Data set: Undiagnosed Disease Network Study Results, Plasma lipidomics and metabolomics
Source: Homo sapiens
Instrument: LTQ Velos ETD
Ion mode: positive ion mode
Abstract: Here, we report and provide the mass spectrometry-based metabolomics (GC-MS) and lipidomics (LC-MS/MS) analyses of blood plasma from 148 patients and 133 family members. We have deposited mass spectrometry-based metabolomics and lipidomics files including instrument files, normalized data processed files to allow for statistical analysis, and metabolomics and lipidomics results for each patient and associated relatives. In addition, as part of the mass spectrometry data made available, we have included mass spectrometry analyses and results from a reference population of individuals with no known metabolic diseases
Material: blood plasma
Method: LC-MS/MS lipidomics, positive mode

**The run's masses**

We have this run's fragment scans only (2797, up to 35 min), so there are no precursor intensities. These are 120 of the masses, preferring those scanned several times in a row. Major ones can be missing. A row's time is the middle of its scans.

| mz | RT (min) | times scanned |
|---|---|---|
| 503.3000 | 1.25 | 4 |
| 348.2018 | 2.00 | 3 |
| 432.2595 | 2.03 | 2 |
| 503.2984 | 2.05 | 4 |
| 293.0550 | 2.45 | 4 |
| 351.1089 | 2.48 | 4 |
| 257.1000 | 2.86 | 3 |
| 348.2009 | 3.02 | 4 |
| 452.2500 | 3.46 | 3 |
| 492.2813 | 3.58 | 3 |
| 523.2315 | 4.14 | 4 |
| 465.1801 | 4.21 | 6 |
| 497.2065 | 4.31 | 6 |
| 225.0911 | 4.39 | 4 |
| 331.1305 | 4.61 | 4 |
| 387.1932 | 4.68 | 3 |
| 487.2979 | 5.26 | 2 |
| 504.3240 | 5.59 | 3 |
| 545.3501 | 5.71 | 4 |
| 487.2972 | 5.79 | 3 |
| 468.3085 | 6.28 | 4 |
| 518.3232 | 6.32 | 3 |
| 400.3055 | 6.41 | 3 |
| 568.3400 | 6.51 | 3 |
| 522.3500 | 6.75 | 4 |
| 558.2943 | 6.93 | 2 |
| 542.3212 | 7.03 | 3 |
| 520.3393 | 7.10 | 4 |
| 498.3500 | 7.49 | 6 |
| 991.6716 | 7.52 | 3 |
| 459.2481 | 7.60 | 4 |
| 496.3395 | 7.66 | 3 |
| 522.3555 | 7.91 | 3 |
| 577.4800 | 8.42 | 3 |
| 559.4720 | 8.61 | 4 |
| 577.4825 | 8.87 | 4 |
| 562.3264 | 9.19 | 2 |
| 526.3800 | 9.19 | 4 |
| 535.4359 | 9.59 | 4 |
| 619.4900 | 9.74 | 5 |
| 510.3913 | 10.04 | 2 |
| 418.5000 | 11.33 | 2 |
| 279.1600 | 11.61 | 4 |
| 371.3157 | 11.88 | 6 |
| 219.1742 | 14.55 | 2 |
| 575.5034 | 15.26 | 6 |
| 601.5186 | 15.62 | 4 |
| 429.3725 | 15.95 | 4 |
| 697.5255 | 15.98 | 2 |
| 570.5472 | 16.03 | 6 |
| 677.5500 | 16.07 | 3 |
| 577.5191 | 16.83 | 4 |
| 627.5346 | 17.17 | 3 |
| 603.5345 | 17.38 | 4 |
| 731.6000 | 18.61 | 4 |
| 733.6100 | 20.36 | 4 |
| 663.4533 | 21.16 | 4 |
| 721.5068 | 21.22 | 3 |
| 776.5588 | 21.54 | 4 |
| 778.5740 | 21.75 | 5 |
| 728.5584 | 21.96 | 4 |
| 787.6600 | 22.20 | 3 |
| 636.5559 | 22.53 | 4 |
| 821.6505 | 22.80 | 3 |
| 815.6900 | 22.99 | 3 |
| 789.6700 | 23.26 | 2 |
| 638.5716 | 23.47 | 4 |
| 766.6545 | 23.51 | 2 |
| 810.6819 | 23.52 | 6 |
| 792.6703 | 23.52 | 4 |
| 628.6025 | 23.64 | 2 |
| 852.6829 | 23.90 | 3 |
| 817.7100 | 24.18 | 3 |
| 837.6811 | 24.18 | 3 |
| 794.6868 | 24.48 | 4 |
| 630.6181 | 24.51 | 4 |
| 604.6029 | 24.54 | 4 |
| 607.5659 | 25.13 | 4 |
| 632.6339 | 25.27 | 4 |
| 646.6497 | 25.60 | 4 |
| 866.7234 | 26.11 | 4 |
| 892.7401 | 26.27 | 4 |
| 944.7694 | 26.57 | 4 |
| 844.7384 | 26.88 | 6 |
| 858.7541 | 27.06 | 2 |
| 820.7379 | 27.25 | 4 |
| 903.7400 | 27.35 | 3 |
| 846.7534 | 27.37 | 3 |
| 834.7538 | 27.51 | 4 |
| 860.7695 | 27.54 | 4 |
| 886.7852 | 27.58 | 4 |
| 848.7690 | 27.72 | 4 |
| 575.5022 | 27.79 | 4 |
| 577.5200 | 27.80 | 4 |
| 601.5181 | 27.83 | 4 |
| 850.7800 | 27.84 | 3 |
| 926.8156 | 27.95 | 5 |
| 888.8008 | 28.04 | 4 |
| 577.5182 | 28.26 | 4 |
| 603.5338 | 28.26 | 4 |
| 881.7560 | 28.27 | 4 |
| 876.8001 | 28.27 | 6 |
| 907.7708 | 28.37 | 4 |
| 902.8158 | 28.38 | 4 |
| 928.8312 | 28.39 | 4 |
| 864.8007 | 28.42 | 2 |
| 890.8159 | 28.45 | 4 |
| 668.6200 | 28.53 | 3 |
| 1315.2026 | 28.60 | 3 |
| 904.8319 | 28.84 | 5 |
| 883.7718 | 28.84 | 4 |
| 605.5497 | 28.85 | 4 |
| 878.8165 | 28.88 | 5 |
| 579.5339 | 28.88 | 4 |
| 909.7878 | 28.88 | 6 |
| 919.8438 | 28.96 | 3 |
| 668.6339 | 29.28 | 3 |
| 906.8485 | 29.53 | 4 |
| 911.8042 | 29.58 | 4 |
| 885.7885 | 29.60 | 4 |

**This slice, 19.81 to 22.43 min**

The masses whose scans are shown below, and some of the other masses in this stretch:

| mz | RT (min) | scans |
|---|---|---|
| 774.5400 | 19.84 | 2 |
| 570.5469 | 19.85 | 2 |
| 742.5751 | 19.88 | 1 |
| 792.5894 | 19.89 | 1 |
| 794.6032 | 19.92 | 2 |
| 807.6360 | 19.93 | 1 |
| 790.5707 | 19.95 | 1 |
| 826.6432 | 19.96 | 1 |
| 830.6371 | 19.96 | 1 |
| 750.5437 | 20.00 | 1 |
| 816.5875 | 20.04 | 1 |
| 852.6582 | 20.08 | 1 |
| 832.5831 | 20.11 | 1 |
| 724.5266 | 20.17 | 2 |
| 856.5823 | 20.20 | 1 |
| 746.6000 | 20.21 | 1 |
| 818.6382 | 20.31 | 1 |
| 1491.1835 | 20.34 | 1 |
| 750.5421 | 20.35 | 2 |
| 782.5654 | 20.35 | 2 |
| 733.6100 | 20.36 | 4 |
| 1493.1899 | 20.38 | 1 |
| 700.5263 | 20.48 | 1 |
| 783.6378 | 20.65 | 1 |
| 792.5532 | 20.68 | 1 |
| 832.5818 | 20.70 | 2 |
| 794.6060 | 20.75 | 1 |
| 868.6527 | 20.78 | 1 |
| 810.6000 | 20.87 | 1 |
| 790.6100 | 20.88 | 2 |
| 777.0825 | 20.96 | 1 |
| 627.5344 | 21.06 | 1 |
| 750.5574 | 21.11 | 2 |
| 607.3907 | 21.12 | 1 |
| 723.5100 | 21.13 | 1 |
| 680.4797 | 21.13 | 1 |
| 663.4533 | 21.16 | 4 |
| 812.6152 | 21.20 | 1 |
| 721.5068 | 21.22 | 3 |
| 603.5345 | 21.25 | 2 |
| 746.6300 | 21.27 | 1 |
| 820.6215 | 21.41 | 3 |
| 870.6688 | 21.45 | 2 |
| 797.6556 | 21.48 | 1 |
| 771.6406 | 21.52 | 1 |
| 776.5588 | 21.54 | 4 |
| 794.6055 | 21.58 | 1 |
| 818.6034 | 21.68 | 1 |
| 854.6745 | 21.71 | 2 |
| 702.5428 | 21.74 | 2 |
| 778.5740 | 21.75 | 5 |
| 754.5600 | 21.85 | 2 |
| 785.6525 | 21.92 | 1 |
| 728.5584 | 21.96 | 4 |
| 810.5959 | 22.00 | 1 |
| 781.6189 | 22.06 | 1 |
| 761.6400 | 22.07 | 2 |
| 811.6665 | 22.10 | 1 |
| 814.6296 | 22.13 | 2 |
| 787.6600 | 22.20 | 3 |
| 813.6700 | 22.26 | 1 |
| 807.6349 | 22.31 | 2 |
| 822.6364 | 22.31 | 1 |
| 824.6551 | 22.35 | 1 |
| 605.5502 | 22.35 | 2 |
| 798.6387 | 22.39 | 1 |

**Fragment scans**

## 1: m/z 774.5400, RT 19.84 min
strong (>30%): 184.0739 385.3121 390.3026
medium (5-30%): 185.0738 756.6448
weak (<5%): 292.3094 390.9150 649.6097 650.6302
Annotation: Ion formula probably C45H77NO7P+. A better scan would help confirm this.

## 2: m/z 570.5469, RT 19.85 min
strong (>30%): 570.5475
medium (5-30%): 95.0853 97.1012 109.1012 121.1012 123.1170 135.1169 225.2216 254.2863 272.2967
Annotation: Ion formula probably C35H72NO4+. A better scan would help confirm this. Estimated probability 0.63.
Peak assignments:
570.5475 C35H72NO4+ (precursor)
225.2216 C15H29O+
135.1169 C10H15+
123.1170 C9H15+
121.1012 C9H13+
109.1012 C8H13+
97.1012 C7H13+
95.0853 C7H11+

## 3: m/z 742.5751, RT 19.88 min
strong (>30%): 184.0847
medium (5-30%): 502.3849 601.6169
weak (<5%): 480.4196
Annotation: Ion formula probably C42H81NO7P+. A better scan would help confirm this.

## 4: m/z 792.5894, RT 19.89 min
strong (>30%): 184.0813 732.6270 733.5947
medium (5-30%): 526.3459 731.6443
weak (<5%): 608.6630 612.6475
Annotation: Ion formula probably C46H83NO7P+.

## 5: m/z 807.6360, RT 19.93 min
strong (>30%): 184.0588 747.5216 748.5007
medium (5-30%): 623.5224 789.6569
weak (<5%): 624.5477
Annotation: Ion formula probably C47H88N2O6P+. A better scan would help confirm this. Much of the strong signal is not assigned to this ion.

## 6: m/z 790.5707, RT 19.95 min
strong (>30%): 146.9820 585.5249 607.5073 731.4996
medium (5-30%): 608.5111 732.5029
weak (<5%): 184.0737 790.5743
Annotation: Ion C44H82NNaO7P+, likely [M+Na]+ of C44H82NO7P; structure open. Estimated probability 0.75. Class: Glycerophospholipids.
Peak assignments:
790.5743 C44H82NNaO7P+ (precursor)
731.4996 C41H73NaO7P+ loss of C3H9N
585.5249 C39H69O3+
146.9820 C2H5NaO4P+

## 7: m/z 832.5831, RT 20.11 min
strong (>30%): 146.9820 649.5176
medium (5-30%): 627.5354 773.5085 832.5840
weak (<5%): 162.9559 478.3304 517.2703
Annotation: Tentatively the lipid PC 38:4 (C46H84NO8P, [M+Na]+). Estimated probability 0.50.
Peak assignments:
832.5840 C46H84NNaO8P+ (precursor)
773.5085 C43H75NaO8P+ loss of C3H9N
517.2703 C27H43NaO6P+
146.9820 C2H5NaO4P+

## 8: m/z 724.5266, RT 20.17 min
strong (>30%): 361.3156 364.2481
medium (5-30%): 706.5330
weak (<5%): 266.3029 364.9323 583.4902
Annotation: Ion formula probably C41H75NO7P+. A better scan would help confirm this. Estimated probability 0.88.
Peak assignments:
364.2481 C21H34NO4+

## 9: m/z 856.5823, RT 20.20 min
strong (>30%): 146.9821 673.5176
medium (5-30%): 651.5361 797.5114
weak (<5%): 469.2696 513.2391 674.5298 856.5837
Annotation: Tentatively the lipid PC 40:6 (C48H84NO8P, [M+Na]+). Estimated probability 0.61.
Peak assignments:
856.5837 C48H84NNaO8P+ (precursor)
797.5114 C45H75NaO8P+ loss of C3H9N
651.5361 C43H71O4+
513.2391 C27H39NaO6P+
146.9821 C2H5NaO4P+

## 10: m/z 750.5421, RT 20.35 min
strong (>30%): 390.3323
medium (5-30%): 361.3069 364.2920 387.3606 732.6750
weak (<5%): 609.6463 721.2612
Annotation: Ion formula probably C43H77NO7P+. A better scan would help confirm this.

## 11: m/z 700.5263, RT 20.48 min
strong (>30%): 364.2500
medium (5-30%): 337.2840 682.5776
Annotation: Likely the lipid PE 34:1 (C39H76NO8P, [M+H-H2O]+). A better scan would help confirm this. Estimated probability 0.73.
Peak assignments:
364.2500 C21H34NO4+

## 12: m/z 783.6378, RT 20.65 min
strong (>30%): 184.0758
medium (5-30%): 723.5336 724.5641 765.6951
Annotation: Ion C45H88N2O6P+, likely [M+H]+ of C45H87N2O6P; structure open. A better scan would help confirm this. Estimated probability 0.76.
Peak assignments:
724.5641 C42H79NO6P+ loss of C3H9N
184.0758 C12H10NO+

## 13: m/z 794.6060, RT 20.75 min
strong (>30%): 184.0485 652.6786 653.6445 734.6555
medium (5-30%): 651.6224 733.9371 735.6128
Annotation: Ion formula probably C46H85NO7P+.

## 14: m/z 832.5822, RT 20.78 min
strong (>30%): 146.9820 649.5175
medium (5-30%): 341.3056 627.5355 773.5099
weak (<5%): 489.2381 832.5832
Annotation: Tentatively the lipid PC 38:4 (C46H84NO8P, [M+Na]+). Estimated probability 0.50.
Peak assignments:
832.5832 C46H84NNaO8P+ (precursor)
773.5099 C43H75NaO8P+ loss of C3H9N
489.2381 C25H39NaO6P+
341.3056 C21H41O3+
146.9820 C2H5NaO4P+

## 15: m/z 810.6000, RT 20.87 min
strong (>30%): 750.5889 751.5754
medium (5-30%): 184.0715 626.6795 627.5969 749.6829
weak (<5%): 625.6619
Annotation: Ion formula probably C46H85NO8P+. A better scan would help confirm this.

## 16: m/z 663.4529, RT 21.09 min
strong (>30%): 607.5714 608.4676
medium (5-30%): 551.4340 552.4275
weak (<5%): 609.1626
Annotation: The ion is C42H64O4P+. A better scan would help confirm this. Much of the strong signal is not assigned to this ion.

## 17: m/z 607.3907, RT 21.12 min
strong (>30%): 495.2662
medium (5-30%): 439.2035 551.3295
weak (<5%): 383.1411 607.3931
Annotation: Ion C38H56O4P+, likely [M+H]+ of C38H55O4P; structure open. Estimated probability 0.88.
Chance of each structure for C38H55O4P [M+H]+:
CC(C)(C)c1ccc(OP(=O)(Oc2ccc(C(C)(C)C)cc2C(C)(C)C)Oc2ccc(C(C)(C)C)cc2C(C)(C)C)cc1 (in silico) (16%)
(2-tert-butylphenyl) bis(2,4-ditert-butylphenyl) phosphate, CC(C)(C)c1ccc(OP(=O)(Oc2ccccc2C(C)(C)C)Oc2ccc(C(C)(C)C)cc2C(C)(C)C)c(C(C)(C)C)c1 (4%)
other (80%)
Peak assignments:
607.3931 C38H56O4P+ (precursor)
551.3295 C34H48O4P+ loss of C4H8
495.2662 C30H40O4P+ loss of C8H16
439.2035 C26H32O4P+ loss of C12H24

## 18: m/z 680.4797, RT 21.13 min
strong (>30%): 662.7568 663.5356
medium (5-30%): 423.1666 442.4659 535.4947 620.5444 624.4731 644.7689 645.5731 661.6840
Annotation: Ion formula probably C42H67NO4P+. Another ion of the same compound would help confirm this. Much of the strong signal is not assigned to this ion.

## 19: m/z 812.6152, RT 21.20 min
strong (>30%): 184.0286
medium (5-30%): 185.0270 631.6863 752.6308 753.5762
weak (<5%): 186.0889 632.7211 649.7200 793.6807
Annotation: The ion is C46H87NO8P+. Estimated probability 0.96. Class: Glycerophospholipids. A better scan would help confirm this.
Peak assignments:
184.0286 C8H9O3P+•

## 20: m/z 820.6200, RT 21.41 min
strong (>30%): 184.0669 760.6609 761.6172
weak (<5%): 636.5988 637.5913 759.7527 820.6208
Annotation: Ion formula probably C48H87NO7P+. Much of the strong signal is not assigned to this ion.

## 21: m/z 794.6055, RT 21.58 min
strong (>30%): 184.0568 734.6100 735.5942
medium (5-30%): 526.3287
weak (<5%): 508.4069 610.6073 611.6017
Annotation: Ion formula probably C46H85NO7P+. A better scan would help confirm this.

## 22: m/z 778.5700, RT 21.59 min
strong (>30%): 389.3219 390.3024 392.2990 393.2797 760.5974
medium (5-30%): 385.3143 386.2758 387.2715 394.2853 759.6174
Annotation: The ion is C45H81NO7P+. A better scan would help confirm this.

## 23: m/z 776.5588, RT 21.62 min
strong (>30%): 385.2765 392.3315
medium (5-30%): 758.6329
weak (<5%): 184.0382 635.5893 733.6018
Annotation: Ion formula probably C45H79NO7P+. Estimated probability 0.68. Class: Glycerophospholipids.
Peak assignments:
392.3315 C28H42N+
385.2765 C28H35N+•

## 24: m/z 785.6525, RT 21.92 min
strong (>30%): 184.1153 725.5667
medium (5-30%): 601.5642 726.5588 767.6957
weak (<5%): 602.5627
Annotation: Ion formula probably C45H90N2O6P+. Much of the strong signal is not assigned to this ion.

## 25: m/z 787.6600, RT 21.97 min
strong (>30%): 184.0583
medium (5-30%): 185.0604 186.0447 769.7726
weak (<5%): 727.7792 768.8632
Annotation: Ion formula probably C45H90N2O6P+. The selected precursor is its M+2 isotope peak.

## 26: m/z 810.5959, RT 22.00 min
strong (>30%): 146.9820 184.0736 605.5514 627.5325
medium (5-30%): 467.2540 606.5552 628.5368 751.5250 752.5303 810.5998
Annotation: Ion formula probably C44H86NNaO8P+. A better scan would help confirm this. Estimated probability 0.89.
Peak assignments:
810.5998 C44H86NNaO8P+ (precursor)
751.5250 C41H77NaO8P+ loss of C3H9N
605.5514 C39H73O4+
467.2540 C23H41NaO6P+
146.9820 C2H5NaO4P+

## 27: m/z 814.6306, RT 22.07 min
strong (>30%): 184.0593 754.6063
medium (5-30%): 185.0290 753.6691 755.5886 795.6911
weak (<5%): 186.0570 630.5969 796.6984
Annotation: The ion is C46H89NO8P+. A better scan would help confirm this.

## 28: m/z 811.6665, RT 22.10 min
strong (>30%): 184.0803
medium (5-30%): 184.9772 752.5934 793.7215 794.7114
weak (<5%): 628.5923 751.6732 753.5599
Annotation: Ion formula probably C47H92N2O6P+. A better scan would help confirm this.

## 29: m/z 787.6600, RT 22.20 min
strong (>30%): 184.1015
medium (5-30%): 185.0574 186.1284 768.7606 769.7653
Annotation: Tentatively the lipid SM 40:2;O2 (C45H89N2O6P, [M+H]+). The selected precursor is its M+2 isotope peak. Estimated probability 0.55.

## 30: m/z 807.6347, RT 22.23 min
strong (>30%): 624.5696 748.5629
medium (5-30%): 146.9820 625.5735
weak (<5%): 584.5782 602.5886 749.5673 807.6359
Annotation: Tentatively the lipid SM 40:2;O2 (C45H89N2O6P, [M+Na]+). Estimated probability 0.51.
Peak assignments:
807.6359 C45H89N2NaO6P+ (precursor)
748.5629 C42H80NNaO6P+ loss of C3H9N
146.9820 C2H5NaO4P+

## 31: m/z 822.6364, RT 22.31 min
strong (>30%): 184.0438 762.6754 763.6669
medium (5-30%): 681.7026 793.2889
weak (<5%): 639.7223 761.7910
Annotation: Ion formula probably C48H89NO7P+. Estimated probability 0.79. Class: Glycerophospholipids. A better scan would help confirm this.

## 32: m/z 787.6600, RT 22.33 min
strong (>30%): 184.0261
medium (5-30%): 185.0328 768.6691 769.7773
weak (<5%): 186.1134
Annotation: Ion formula probably C45H90N2O6P+. The selected precursor is its M+2 isotope peak.

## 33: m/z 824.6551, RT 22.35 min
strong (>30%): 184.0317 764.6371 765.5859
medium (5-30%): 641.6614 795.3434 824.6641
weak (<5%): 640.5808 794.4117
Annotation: Ion formula probably C48H91NO7P+. A better scan would help confirm this.

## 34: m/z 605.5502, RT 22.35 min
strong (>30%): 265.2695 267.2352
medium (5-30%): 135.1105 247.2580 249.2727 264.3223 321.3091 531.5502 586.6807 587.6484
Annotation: Ion formula probably C39H73O4+. A better scan would help confirm this. Much of the strong signal is not assigned to this ion.

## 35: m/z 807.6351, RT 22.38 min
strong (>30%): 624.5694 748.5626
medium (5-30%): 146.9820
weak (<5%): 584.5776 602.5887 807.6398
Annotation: Tentatively the lipid SM 40:2;O2 (C45H89N2O6P, [M+Na]+). Estimated probability 0.51.
Peak assignments:
807.6398 C45H89N2NaO6P+ (precursor)
748.5626 C42H80NNaO6P+ loss of C3H9N
146.9820 C2H5NaO4P+

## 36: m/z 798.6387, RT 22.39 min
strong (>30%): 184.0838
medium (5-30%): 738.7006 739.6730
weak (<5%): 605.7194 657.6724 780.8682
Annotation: Ion formula probably C46H89NO7P+. A better scan would help confirm this. Much of the strong signal is not assigned to this ion.

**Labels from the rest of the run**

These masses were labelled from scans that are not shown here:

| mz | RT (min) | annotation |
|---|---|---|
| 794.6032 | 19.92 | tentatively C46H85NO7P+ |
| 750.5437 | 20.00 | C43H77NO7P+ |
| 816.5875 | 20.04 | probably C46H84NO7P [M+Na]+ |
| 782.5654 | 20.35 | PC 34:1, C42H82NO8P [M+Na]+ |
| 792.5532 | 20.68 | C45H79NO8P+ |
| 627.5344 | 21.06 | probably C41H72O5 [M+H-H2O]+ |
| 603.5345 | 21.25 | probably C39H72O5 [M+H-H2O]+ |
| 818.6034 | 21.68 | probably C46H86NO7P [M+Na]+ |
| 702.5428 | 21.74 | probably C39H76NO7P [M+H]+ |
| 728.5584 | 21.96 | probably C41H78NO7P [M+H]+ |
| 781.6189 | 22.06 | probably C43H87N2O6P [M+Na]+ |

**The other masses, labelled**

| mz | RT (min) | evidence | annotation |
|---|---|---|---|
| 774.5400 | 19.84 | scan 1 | tentatively C45H77NO7P+ |
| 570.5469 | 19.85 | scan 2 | tentatively C35H72NO4+ |
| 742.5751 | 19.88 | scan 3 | tentatively C42H81NO7P+ |
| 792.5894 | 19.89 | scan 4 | tentatively C46H83NO7P+ |
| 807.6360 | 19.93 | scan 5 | tentatively C47H88N2O6P+ (the spectrum may be mixed) |
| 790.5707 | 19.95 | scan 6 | probably C44H82NO7P [M+Na]+ |
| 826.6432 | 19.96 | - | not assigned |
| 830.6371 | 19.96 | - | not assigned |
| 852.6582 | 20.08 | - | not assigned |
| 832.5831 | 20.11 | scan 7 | tentatively PC 38:4, C46H84NO8P [M+Na]+ |
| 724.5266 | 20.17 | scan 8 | tentatively C41H75NO7P+ |
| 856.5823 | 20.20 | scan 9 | tentatively PC 40:6, C48H84NO8P [M+Na]+ |
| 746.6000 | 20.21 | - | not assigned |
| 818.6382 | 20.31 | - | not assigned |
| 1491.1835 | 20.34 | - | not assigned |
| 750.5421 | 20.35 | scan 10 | tentatively C43H77NO7P+ |
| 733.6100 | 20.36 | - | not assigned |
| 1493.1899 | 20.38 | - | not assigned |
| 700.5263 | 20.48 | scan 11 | likely PE 34:1, C39H76NO8P [M+H-H2O]+ |
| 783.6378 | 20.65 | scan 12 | probably C45H87N2O6P [M+H]+ |
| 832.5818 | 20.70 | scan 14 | tentatively PC 38:4, C46H84NO8P [M+Na]+ |
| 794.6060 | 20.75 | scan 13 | tentatively C46H85NO7P+ |
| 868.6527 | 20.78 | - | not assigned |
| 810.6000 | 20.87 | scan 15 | tentatively C46H85NO8P+ |
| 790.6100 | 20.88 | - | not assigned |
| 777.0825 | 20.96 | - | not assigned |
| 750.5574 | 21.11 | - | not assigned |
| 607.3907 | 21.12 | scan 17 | probably C38H55O4P [M+H]+ |
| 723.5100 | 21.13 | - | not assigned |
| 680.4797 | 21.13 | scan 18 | tentatively C42H67NO4P+ (the spectrum may be mixed) |
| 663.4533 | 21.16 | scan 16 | probably C42H64O4P+ (the spectrum may be mixed) |
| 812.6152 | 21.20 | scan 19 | probably C46H87NO8P+ |
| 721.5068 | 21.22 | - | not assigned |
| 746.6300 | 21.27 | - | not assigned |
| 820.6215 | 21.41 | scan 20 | tentatively C48H87NO7P+ (the spectrum may be mixed) |
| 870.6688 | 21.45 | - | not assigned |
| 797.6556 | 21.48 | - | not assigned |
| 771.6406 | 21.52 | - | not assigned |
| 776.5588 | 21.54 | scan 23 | tentatively C45H79NO7P+ |
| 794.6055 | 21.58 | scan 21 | tentatively C46H85NO7P+ |
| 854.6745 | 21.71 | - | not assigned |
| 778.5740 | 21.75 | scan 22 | probably C45H81NO7P+ |
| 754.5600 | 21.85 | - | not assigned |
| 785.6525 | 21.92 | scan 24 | tentatively C45H90N2O6P+ (the spectrum may be mixed) |
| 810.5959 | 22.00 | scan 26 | tentatively C44H86NNaO8P+ |
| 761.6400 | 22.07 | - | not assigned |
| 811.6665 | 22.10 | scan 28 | tentatively C47H92N2O6P+ |
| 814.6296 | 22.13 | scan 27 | probably C46H89NO8P+ |
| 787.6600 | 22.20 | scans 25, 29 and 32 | perhaps an isotope peak of C45H90N2O6P+ |
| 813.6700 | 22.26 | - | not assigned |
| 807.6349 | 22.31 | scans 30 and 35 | tentatively SM 40:2;O2, C45H89N2O6P [M+Na]+ |
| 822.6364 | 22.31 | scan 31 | tentatively C48H89NO7P+ |
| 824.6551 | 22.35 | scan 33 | tentatively C48H91NO7P+ |
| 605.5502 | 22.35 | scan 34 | tentatively C39H73O4+ (the spectrum may be mixed) |
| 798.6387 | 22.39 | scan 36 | tentatively C46H89NO7P+ (the spectrum may be mixed) |